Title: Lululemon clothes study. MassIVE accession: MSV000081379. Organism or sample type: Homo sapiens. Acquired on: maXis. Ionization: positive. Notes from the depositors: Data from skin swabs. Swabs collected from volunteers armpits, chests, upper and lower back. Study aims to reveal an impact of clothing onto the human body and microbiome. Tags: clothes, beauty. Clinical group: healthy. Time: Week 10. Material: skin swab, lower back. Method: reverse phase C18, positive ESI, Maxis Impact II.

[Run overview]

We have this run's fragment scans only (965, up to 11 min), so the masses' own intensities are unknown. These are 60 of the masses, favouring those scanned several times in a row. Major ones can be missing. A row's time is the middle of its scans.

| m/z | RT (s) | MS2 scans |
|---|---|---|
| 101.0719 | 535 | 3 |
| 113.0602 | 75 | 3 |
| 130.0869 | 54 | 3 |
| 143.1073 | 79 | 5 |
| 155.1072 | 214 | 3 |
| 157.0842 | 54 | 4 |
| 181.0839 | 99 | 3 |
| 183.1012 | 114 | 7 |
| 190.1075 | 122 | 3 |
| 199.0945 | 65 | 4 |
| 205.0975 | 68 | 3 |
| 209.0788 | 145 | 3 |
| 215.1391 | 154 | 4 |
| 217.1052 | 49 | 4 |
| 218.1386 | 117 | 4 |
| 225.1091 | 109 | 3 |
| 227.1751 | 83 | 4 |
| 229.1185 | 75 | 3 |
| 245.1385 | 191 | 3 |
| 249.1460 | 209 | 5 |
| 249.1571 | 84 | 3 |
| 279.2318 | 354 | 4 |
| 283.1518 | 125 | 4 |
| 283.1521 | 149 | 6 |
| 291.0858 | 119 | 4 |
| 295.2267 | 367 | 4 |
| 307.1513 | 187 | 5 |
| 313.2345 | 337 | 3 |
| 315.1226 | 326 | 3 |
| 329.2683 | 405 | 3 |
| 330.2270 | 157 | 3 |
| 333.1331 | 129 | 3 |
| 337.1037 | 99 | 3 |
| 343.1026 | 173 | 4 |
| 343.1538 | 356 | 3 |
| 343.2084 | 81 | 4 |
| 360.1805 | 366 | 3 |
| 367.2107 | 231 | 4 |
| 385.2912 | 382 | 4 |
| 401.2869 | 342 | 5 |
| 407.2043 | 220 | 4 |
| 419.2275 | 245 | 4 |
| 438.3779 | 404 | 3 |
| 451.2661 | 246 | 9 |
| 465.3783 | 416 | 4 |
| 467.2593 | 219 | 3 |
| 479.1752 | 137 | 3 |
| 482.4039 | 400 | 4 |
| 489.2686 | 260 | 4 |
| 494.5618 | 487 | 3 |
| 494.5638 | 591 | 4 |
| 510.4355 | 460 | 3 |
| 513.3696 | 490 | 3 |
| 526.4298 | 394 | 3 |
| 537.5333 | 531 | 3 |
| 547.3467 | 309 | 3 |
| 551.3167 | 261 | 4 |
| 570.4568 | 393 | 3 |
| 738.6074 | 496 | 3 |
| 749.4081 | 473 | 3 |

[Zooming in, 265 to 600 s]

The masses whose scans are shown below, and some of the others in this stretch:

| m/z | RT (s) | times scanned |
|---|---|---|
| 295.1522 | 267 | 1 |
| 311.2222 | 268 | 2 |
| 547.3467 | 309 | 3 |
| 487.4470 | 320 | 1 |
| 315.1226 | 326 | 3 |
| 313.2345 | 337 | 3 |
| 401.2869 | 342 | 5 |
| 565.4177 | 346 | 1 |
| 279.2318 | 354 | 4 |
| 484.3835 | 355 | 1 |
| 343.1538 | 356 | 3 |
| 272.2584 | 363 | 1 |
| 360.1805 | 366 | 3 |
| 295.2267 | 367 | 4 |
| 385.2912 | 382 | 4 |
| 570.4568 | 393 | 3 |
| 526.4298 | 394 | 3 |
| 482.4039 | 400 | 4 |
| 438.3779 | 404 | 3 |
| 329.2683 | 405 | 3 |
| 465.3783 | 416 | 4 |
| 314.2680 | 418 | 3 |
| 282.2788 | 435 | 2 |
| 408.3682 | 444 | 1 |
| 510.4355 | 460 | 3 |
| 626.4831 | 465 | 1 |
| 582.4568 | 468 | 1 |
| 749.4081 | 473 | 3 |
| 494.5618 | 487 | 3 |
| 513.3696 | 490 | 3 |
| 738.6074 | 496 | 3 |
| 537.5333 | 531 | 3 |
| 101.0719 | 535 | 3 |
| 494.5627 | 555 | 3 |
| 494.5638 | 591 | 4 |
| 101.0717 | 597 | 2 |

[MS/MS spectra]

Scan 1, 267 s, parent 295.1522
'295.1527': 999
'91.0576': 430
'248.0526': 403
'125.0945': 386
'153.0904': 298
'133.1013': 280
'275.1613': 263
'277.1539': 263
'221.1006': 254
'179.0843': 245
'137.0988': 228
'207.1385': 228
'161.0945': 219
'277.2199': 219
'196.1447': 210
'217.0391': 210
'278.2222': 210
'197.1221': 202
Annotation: Ion formula probably C16H23O5+. This spectrum alone may not be enough to confirm it. Some main peaks are unassigned, so the spectrum may be mixed.

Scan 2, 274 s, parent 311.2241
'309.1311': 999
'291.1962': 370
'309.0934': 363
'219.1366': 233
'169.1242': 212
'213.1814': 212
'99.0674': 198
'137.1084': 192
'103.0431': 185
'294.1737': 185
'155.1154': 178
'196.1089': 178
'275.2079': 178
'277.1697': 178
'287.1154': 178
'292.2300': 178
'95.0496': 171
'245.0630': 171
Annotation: Ion formula probably C18H31O4+. A better scan would help confirm this.

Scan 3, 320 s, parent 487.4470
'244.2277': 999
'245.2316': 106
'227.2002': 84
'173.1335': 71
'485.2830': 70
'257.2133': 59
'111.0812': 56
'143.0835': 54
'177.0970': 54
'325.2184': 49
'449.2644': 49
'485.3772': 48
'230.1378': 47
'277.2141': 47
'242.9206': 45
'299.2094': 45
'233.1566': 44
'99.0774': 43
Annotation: Ion formula probably C28H59N2O4+. Another ion of the same compound would help confirm this.
Assigned peaks:
- 111.0812: C7H11O+
- 143.0835: C6H11N2O2+
- 173.1335: C13H17+
- 227.2002: C14H27O2+
- 230.1378: C11H20NO4+
- 244.2277: C14H30NO2+
- 257.2133: C15H29O3+
- 277.2141: C13H29N2O4+

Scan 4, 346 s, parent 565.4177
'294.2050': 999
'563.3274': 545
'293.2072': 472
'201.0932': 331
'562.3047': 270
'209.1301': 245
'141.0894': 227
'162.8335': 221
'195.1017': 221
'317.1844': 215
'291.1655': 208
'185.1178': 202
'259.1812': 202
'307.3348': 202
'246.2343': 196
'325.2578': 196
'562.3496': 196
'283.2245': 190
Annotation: The ion is C30H58N2NaO6+. Another ion of the same compound would help confirm this.
Assigned peaks:
- 185.1178: C10H17O3+
- 195.1017: C11H15O3+
- 201.0932: C13H13O2+
- 291.1655: C14H24N2NaO3+
- 307.3348: C22H43+

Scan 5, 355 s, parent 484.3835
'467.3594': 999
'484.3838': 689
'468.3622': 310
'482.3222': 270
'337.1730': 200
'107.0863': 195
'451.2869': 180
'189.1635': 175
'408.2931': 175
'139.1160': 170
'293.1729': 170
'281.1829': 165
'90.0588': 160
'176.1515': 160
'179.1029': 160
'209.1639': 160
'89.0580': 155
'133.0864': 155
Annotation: Precursor loses NH3 to 467.3594. Low-mass fragments fit 107.0863 C8H11+, 89.0580 C4H9O2+.

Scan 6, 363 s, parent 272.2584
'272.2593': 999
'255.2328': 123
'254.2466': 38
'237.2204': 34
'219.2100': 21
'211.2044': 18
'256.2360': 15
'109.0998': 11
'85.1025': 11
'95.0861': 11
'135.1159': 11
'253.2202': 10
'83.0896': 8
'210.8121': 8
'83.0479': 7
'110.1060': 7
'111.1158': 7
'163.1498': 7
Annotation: Ion C16H34NO2+, likely [M+H]+ of C16H33NO2; structure open.
Assigned peaks:
- 83.0479: C5H7O+
- 85.1025: C6H13+ loss of C10H21NO2
- 95.0861: C7H11+
- 109.0998: C8H13+
- 111.1158: C8H15+ loss of C8H19NO2
- 135.1159: C10H15+
- 211.2044: C14H27O+ loss of C2H7NO
- 219.2100: C16H27+ loss of 2 H2O + NH3
- 237.2204: C16H29O+ loss of H2O + NH3
- 254.2466: C16H32NO+ loss of H2O
- 255.2328: C16H31O2+ loss of NH3
- 272.2593: C16H34NO2+ precursor
Structure candidates for C16H33NO2 [M+H]+, most likely first:
- 0.31 Myristoyl Ethanolamide, CCCCCCCCCCCCCC(=O)NCCO
- 0.69 other

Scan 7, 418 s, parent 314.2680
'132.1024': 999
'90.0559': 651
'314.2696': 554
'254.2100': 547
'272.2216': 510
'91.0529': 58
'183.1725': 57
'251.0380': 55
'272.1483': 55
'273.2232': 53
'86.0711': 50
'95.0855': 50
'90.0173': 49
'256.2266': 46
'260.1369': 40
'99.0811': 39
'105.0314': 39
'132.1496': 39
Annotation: The ion is C18H36NO3+. Likely class: Carboxylic acids and derivatives.
Assigned peaks:
- 90.0173: C2H4NO3+
- 90.0559: C3H8NO2+
- 91.0529: C7H7+
- 95.0855: C7H11+
- 132.1024: C6H14NO2+ loss of C12H22O
- 183.1725: C12H23O+ loss of C6H13NO2
- 254.2100: C15H28NO2+ loss of C3H8O
- 256.2266: C15H30NO2+ loss of C3H6O
- 272.2216: C15H30NO3+ loss of C3H6
- 314.2696: C18H36NO3+ precursor

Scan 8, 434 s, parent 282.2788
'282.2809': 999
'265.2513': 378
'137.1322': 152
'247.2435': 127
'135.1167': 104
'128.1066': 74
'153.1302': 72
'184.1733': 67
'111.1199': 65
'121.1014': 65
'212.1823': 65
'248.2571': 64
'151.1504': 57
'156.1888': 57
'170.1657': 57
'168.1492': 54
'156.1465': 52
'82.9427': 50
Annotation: The ion is C18H36NO+.
Assigned peaks:
- 121.1014: C9H13+
- 128.1066: C7H14NO+ loss of C11H22
- 135.1167: C10H15+
- 137.1322: C10H17+ loss of C8H19NO
- 247.2435: C18H31+ loss of H2O + NH3
- 265.2513: C18H33O+ loss of NH3
- 282.2809: C18H36NO+ precursor

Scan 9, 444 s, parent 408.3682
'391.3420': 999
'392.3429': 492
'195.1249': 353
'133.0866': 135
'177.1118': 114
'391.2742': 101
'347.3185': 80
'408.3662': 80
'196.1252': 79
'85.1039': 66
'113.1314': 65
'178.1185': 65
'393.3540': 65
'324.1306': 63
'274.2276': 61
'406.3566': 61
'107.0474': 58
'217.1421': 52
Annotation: Ion C22H50NO5+, likely [M+NH4]+ of C22H46O5; structure open.
Assigned peaks:
- 107.0474: C7H7O+
- 113.1314: C8H17+
- 217.1421: C11H21O4+
- 347.3185: C20H43O4+ loss of C2H7NO
- 391.3420: C22H47O5+ loss of NH3
- 408.3662: C22H50NO5+ precursor
Structure candidates for C22H46O5 [M+NH4]+, most likely first:
- 0.45 2-[2-[2-(2-tetradecoxyethoxy)ethoxy]ethoxy]ethanol, CCCCCCCCCCCCCCOCCOCCOCCOCCO
- 0.03 CCCCCCCCCCC(C)CCOCCOCCOCCOCCO (in silico)
- 0.52 other

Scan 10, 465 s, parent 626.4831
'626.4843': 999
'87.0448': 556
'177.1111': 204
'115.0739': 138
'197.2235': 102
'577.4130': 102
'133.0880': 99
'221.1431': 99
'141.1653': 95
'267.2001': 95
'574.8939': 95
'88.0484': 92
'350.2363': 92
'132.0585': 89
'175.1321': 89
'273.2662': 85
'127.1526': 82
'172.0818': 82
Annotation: Low-mass fragments fit 141.1653 C10H21+, 87.0448 C4H7O2+.

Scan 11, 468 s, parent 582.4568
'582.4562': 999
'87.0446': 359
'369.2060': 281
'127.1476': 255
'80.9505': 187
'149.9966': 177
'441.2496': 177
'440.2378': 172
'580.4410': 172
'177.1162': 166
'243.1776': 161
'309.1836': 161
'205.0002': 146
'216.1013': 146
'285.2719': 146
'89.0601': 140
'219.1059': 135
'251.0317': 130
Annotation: Low-mass fragments fit 127.1476 C9H19+, 89.0601 C4H9O2+, 87.0446 C4H7O2+.

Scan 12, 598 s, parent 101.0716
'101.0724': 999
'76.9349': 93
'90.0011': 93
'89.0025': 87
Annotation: Ion formula probably C4H9N2O+. A better scan would help confirm this.

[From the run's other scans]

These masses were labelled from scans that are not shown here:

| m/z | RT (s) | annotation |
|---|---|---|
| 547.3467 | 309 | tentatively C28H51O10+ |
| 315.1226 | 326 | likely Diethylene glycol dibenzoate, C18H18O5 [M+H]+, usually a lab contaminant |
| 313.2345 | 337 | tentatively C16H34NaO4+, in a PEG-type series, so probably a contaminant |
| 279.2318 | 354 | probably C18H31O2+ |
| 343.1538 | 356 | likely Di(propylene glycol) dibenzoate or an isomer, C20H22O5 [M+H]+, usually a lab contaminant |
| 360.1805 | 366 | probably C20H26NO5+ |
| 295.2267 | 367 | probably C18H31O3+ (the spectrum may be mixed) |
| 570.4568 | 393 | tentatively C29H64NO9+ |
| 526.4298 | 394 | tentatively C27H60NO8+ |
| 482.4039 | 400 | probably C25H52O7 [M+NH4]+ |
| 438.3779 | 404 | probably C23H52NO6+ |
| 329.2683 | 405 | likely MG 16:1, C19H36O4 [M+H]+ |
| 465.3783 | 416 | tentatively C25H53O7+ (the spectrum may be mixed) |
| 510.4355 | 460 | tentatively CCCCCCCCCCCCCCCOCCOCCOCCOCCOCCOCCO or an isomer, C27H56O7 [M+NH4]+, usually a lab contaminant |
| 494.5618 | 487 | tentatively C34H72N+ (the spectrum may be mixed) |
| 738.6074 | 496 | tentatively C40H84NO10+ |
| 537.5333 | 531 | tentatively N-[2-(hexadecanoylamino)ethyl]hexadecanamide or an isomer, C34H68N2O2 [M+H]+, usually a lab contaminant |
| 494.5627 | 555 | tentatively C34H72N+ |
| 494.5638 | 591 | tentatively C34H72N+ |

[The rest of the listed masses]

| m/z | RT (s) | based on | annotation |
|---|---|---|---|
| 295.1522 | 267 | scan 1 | tentatively C16H23O5+ (the spectrum may be mixed) |
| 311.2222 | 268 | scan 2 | tentatively C18H31O4+ |
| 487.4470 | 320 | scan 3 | tentatively C28H59N2O4+ |
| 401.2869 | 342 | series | likely an ethoxylated polymer, one of a series 44.026 Da apart in neutral mass |
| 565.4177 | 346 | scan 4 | probably C30H58N2NaO6+ |
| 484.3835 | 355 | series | likely an ethoxylated polymer, one of a series 44.026 Da apart in neutral mass |
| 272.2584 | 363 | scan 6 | probably C16H33NO2 [M+H]+ |
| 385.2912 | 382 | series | likely an ethoxylated polymer, one of a series 44.026 Da apart in neutral mass |
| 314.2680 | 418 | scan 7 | C18H36NO3+ |
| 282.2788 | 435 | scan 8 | C18H36NO+ |
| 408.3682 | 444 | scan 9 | probably C22H46O5 [M+NH4]+ |
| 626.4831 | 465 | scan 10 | unknown |
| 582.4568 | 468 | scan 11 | unknown |
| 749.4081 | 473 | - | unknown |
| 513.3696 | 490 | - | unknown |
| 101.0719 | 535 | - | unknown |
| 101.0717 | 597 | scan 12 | tentatively C4H9N2O+ |